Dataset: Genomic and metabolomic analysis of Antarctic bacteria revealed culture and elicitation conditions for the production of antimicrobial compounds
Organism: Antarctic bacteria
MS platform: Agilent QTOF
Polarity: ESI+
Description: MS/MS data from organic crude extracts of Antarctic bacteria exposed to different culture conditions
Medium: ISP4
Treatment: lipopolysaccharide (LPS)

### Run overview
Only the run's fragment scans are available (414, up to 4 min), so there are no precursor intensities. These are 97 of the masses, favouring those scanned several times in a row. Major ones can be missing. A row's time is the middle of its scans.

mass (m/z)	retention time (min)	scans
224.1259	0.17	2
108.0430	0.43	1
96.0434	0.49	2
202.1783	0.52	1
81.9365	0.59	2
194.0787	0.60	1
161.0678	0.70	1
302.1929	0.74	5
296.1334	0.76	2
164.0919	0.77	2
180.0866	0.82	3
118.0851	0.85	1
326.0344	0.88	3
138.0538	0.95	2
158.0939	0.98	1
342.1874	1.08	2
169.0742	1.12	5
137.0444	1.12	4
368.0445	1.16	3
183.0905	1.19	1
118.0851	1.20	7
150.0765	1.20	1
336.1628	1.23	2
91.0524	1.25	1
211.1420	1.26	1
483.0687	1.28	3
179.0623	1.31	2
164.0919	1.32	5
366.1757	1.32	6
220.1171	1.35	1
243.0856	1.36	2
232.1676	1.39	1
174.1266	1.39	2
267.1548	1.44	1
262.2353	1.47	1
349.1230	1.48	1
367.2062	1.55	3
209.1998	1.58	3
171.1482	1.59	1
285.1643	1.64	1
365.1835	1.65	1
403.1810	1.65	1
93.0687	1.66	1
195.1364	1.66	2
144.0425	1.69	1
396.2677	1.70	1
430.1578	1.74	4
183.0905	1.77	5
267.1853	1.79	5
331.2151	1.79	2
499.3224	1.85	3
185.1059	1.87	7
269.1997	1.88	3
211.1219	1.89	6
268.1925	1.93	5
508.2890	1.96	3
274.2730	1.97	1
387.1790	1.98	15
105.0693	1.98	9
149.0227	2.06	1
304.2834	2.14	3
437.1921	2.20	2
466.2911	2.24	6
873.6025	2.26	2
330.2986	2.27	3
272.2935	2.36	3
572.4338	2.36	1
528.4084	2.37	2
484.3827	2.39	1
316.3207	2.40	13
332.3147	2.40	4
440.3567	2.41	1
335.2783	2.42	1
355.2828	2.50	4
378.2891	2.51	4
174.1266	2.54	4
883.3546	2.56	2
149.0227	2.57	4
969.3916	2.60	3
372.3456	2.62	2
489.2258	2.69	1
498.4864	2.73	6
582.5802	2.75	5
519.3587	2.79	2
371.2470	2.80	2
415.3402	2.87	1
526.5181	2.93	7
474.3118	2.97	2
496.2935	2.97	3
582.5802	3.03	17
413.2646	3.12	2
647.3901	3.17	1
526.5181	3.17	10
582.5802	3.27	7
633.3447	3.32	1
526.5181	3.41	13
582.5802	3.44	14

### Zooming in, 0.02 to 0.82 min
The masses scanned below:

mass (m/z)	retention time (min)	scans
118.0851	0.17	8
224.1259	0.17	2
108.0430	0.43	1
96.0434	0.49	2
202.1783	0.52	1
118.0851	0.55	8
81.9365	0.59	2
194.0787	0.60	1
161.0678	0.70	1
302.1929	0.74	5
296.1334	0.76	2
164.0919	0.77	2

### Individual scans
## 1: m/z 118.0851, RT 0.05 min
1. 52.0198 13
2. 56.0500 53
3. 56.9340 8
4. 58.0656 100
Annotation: Composition C5H12NO2+; not identified further.
Assigned peaks: m/z 58.0656 C3H8N+ loss of C2H4O2; m/z 56.0500 C3H6N+ loss of C2H6O2

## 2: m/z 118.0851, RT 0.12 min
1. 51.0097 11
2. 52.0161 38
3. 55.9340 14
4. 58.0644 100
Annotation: Composition C5H12NO2+; not identified further.
Assigned peaks: m/z 58.0644 C3H8N+ loss of C2H4O2

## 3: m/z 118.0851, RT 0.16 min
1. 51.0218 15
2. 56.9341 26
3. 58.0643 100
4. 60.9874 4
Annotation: Composition C5H12NO2+; not identified further.
Assigned peaks: m/z 58.0643 C3H8N+ loss of C2H4O2; m/z 51.0218 C4H3+

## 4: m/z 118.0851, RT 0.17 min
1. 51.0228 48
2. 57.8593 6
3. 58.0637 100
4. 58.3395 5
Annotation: Tentative composition C5H12NO2+.
Assigned peaks: m/z 58.0637 C3H8N+ loss of C2H4O2; m/z 51.0228 C4H3+

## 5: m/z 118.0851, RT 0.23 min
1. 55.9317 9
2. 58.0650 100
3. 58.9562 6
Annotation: Composition C5H12NO2+; not identified further.
Assigned peaks: m/z 58.0650 C3H8N+ loss of C2H4O2

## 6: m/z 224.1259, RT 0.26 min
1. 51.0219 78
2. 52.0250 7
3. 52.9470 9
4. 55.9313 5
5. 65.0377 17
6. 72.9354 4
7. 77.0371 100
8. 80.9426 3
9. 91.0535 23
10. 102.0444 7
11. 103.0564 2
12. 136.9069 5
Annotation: Tentative composition C12H18NO3+. This scan alone may not settle the call.
Assigned peaks: m/z 91.0535 C7H7+ loss of C5H11NO3; m/z 77.0371 C6H5+ loss of C6H13NO3; m/z 65.0377 C5H5+ loss of C7H13NO3; m/z 51.0219 C4H3+ loss of C8H15NO3

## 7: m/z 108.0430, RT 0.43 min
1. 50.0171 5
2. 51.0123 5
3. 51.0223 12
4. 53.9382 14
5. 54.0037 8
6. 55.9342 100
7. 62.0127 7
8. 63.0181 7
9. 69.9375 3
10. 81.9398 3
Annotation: Composition C6H6NO+; not identified further. This scan alone may not settle the call. Some main peaks are unassigned, so the spectrum may be mixed.

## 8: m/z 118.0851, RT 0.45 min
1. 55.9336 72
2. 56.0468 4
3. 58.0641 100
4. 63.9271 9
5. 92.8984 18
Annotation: Composition C5H12NO2+; not identified further.
Assigned peaks: m/z 58.0641 C3H8N+ loss of C2H4O2

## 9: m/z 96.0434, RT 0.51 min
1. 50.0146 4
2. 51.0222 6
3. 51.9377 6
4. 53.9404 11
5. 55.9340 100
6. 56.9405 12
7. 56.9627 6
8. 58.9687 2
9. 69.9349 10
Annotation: Tentative composition C5H6NO+. This scan alone may not settle the call. Some main peaks are unassigned, so the spectrum may be mixed.

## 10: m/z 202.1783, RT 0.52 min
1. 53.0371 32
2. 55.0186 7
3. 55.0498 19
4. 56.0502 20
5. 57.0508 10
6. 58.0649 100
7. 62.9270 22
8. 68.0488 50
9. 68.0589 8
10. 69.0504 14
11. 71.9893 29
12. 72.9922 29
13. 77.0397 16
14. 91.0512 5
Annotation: Tentative composition C11H24NO2+.
Assigned peaks: m/z 77.0397 C6H5+; m/z 68.0488 C4H6N+; m/z 58.0649 C3H8N+ loss of C8H16O2; m/z 56.0502 C3H6N+ loss of C8H18O2; m/z 55.0186 C3H3O+; m/z 53.0371 C4H5+

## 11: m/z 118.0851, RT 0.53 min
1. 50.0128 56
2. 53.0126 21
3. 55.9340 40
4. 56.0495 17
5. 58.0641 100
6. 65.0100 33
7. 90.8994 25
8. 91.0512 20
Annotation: Composition C5H12NO2+; not identified further. This scan alone may not settle the call. Some main peaks are unassigned, so the spectrum may be mixed.

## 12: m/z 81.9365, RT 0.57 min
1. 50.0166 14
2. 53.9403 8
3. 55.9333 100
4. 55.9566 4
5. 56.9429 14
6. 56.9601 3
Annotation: Reads as inorganic or metal-containing ion.

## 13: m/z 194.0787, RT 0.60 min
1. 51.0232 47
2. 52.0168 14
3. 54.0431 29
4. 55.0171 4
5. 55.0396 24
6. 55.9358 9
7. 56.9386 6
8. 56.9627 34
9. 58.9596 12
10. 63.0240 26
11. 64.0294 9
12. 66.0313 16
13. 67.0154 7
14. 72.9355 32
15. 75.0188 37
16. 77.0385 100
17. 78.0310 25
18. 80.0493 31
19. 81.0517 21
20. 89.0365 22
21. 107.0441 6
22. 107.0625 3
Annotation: Ion C10H12NO3+, likely [M+H]+ of C10H11NO3; structure open. This scan alone may not settle the call.
Assigned peaks: m/z 80.0493 C5H6N+ loss of C5H6O3; m/z 77.0385 C6H5+ loss of C4H7NO3; m/z 63.0240 C5H3+ loss of C5H9NO3; m/z 55.0171 C3H3O+ loss of C7H9NO2; m/z 52.0168 C3H2N+ loss of C7H10O3; m/z 51.0232 C4H3+ loss of C6H9NO3
Chance of each structure for C10H11NO3 [M+H]+: N-methyl-2,3-dihydro-1,4-benzodioxine-3-carboxamide, CNC(=O)C1COc2ccccc2O1 0.14; other 0.86

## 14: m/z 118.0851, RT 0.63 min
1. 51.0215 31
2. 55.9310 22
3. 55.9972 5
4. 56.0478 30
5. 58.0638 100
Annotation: Composition C5H12NO2+; not identified further.
Assigned peaks: m/z 58.0638 C3H8N+ loss of C2H4O2; m/z 56.0478 C3H6N+ loss of C2H6O2; m/z 51.0215 C4H3+

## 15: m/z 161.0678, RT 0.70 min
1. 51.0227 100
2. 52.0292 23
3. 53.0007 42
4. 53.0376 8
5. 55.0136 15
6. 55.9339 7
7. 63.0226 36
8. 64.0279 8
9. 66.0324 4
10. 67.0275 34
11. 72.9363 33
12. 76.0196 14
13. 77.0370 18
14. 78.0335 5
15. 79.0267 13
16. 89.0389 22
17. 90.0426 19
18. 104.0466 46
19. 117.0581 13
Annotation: Tentative composition C7H10N2NaO+. This ion alone may not settle the call.
Assigned peaks: m/z 104.0466 C5H7NNa+ loss of C2H3NO; m/z 89.0389 C7H5+; m/z 79.0267 C2H4N2Na+ loss of C5H6O; m/z 78.0335 C5H4N+ loss of C2H6NNaO; m/z 63.0226 C5H3+ loss of C2H7N2NaO; m/z 55.0136 CH4NaO+ loss of C6H6N2; m/z 51.0227 C4H3+ loss of C3H7N2NaO

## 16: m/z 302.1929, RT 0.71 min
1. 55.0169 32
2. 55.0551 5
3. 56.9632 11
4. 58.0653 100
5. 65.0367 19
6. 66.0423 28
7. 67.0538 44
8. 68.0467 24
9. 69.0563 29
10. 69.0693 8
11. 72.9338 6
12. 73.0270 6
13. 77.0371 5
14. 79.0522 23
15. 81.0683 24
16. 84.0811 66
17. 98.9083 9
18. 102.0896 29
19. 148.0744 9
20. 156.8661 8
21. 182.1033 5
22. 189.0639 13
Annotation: Ion C15H28NO5+, likely [M+H]+ of C15H27NO5; structure open.
Assigned peaks: m/z 182.1033 C6H16NO5+ loss of C9H12; m/z 148.0744 C9H10NO+; m/z 102.0896 C5H12NO+; m/z 84.0811 C5H10N+; m/z 81.0683 C6H9+; m/z 77.0371 C6H5+; m/z 73.0270 C3H5O2+; m/z 69.0693 C5H9+; m/z 67.0538 C5H7+; m/z 58.0653 C3H8N+; m/z 55.0551 C4H7+; m/z 55.0169 C3H3O+
Chance of each structure for C15H27NO5 [M+H]+: CC1(C)CC(OC(=O)CCC(=O)O)CC(C)(C)N1CCO 0.11; CC1(C)CC(O)CC(C)(C)N1CCOC(=O)CCC(=O)O 0.04; other 0.85

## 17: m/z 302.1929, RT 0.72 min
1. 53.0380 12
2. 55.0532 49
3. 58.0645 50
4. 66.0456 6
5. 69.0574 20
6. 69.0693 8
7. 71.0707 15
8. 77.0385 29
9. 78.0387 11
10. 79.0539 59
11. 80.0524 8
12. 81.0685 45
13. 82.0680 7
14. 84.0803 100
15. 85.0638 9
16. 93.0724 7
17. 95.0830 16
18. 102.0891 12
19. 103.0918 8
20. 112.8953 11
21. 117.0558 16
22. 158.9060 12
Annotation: Ion C15H28NO5+, likely [M+H]+ of C15H27NO5; structure open.
Assigned peaks: m/z 117.0558 C5H9O3+ loss of C10H19NO2; m/z 85.0638 C5H9O+; m/z 84.0803 C5H10N+; m/z 81.0685 C6H9+; m/z 79.0539 C6H7+; m/z 77.0385 C6H5+; m/z 69.0693 C5H9+; m/z 58.0645 C3H8N+; m/z 55.0532 C4H7+; m/z 53.0380 C4H5+
Chance of each structure for C15H27NO5 [M+H]+: CC1(C)CC(OC(=O)CCC(=O)O)CC(C)(C)N1CCO 0.11; CC1(C)CC(O)CC(C)(C)N1CCOC(=O)CCC(=O)O 0.04; other 0.85

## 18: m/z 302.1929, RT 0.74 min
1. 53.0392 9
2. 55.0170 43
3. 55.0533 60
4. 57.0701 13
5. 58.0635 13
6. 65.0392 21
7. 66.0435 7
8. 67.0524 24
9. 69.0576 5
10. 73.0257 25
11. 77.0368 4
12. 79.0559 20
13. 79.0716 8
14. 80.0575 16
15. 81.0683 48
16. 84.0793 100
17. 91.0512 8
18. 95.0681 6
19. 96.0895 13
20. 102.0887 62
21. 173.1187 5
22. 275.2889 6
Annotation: Ion C15H28NO5+, likely [M+H]+ of C15H27NO5; structure open. This scan alone may not settle the call.
Assigned peaks: m/z 84.0793 C5H10N+; m/z 81.0683 C6H9+; m/z 67.0524 C5H7+; m/z 65.0392 C5H5+; m/z 58.0635 C3H8N+; m/z 57.0701 C4H9+; m/z 55.0533 C4H7+; m/z 55.0170 C3H3O+; m/z 53.0392 C4H5+
Chance of each structure for C15H27NO5 [M+H]+: CC1(C)CC(OC(=O)CCC(=O)O)CC(C)(C)N1CCO 0.08; CC1(C)CC(O)CC(C)(C)N1CCOC(=O)CCC(=O)O 0.03; other 0.89

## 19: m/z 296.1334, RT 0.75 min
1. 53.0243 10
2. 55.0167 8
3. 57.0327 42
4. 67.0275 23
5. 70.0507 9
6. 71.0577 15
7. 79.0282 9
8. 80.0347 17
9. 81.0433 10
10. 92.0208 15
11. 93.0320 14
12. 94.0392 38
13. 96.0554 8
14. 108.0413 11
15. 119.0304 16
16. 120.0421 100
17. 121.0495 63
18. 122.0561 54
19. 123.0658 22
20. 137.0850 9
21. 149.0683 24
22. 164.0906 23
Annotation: Likely N6,N6-Dimethyladenosine, CN(C)c1ncnc2c1ncn2C1OC(CO)C(O)C1O (C12H17N5O4, [M+H]+).
Assigned peaks: m/z 164.0906 C6H14NO4+ loss of C6H4N4; m/z 96.0554 C4H6N3+; m/z 94.0392 C4H4N3+; m/z 81.0433 C4H5N2+; m/z 80.0347 CH6NO3+; m/z 79.0282 C4H3N2+; m/z 67.0275 C3H3N2+; m/z 57.0327 C3H5O+; m/z 55.0167 C3H3O+
Chance of each structure for C12H17N5O4 [M+H]+: N6,N6-Dimethyladenosine, CN(C)c1ncnc2c1ncn2C1OC(CO)C(O)C1O 0.76; other 0.24

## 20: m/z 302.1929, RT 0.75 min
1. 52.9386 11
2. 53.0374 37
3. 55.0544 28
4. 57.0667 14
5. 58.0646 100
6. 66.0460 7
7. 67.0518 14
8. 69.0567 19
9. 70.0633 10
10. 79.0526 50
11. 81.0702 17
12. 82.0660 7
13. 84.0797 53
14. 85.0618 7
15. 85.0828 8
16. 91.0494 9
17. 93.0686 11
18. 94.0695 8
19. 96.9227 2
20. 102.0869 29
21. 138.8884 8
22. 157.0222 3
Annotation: Ion C15H28NO5+, likely [M+H]+ of C15H27NO5; structure open.
Assigned peaks: m/z 93.0686 C7H9+; m/z 84.0797 C5H10N+; m/z 82.0660 C5H8N+; m/z 81.0702 C6H9+; m/z 79.0526 C6H7+; m/z 70.0633 C4H8N+; m/z 58.0646 C3H8N+; m/z 55.0544 C4H7+; m/z 53.0374 C4H5+
Chance of each structure for C15H27NO5 [M+H]+: CC1(C)CC(OC(=O)CCC(=O)O)CC(C)(C)N1CCO 0.11; CC1(C)CC(O)CC(C)(C)N1CCOC(=O)CCC(=O)O 0.04; other 0.85

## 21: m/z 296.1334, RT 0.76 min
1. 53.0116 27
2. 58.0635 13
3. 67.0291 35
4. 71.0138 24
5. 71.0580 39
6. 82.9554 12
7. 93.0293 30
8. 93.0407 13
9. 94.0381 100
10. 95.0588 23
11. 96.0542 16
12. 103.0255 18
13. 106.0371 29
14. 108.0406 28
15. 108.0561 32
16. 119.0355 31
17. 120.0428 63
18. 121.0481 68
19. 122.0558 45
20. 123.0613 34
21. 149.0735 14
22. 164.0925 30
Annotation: Likely N6,N6-Dimethyladenosine, CN(C)c1ncnc2c1ncn2C1OC(CO)C(O)C1O (C12H17N5O4, [M+H]+).
Assigned peaks: m/z 164.0925 C7H10N5+ loss of C5H8O4; m/z 121.0481 C4H9O4+ loss of C8H9N5; m/z 119.0355 C5H3N4+ loss of C7H15NO4; m/z 108.0561 C5H6N3+ loss of C7H12N2O4; m/z 96.0542 C4H6N3+; m/z 95.0588 C5H7N2+; m/z 94.0381 C4H4N3+; m/z 71.0138 C3H3O2+; m/z 67.0291 C3H3N2+; m/z 58.0635 C3H8N+
Chance of each structure for C12H17N5O4 [M+H]+: N6,N6-Dimethyladenosine, CN(C)c1ncnc2c1ncn2C1OC(CO)C(O)C1O 0.73; other 0.27

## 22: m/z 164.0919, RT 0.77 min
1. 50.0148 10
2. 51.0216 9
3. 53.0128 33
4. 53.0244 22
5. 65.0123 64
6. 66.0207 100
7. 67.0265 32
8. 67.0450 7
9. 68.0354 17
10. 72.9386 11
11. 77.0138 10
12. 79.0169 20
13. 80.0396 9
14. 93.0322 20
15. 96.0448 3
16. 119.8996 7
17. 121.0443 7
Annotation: Likely 6-dimethylaminopurine, CN(C)c1ncnc2nc[nH]c12 (C7H9N5, [M+H]+).
Assigned peaks: m/z 77.0138 C4HN2+ loss of C3H9N3; m/z 65.0123 C3HN2+ loss of C4H9N3; m/z 53.0128 C2HN2+ loss of C5H9N3; m/z 51.0216 C4H3+ loss of C3H7N5
Chance of each structure for C7H9N5 [M+H]+: 6-dimethylaminopurine, CN(C)c1ncnc2nc[nH]c12 0.84; other 0.16

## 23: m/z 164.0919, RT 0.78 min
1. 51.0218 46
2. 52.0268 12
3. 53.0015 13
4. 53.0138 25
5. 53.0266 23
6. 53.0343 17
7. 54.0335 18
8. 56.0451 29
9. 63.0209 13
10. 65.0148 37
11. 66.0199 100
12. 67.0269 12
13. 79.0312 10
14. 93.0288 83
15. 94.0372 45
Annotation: Likely 6-dimethylaminopurine, CN(C)c1ncnc2nc[nH]c12 (C7H9N5, [M+H]+). This scan alone may not settle the call.
Assigned peaks: m/z 65.0148 C3HN2+ loss of C4H9N3; m/z 54.0335 C3H4N+ loss of C4H6N4; m/z 53.0138 C2HN2+ loss of C5H9N3; m/z 51.0218 C4H3+ loss of C3H7N5
Chance of each structure for C7H9N5 [M+H]+: 6-dimethylaminopurine, CN(C)c1ncnc2nc[nH]c12 0.82; other 0.18

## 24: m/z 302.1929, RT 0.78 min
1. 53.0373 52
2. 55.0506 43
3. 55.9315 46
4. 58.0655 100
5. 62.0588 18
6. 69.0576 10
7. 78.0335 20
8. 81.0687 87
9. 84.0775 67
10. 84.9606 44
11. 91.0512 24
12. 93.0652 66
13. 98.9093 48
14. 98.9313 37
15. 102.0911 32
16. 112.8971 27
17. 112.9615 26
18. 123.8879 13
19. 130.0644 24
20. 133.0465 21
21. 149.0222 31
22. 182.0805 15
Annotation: Tentative composition C15H28NO5+. This scan alone may not settle the call.

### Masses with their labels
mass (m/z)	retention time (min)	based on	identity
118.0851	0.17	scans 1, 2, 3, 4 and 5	C5H12NO2+
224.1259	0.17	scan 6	tentatively C12H18NO3+
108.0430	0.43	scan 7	probably C6H6NO+ (the spectrum may be mixed)
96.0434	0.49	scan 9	tentatively C5H6NO+ (the spectrum may be mixed)
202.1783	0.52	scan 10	tentatively C11H24NO2+
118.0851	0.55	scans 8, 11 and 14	C5H12NO2+
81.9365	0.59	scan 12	probably an inorganic or metal-containing ion
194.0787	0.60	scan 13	probably C10H11NO3 [M+H]+
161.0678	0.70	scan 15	tentatively C7H10N2NaO+
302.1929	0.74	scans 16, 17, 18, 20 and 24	probably C15H27NO5 [M+H]+
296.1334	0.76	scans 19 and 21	likely N6,N6-Dimethyladenosine, C12H17N5O4 [M+H]+
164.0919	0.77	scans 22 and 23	likely 6-dimethylaminopurine, C7H9N5 [M+H]+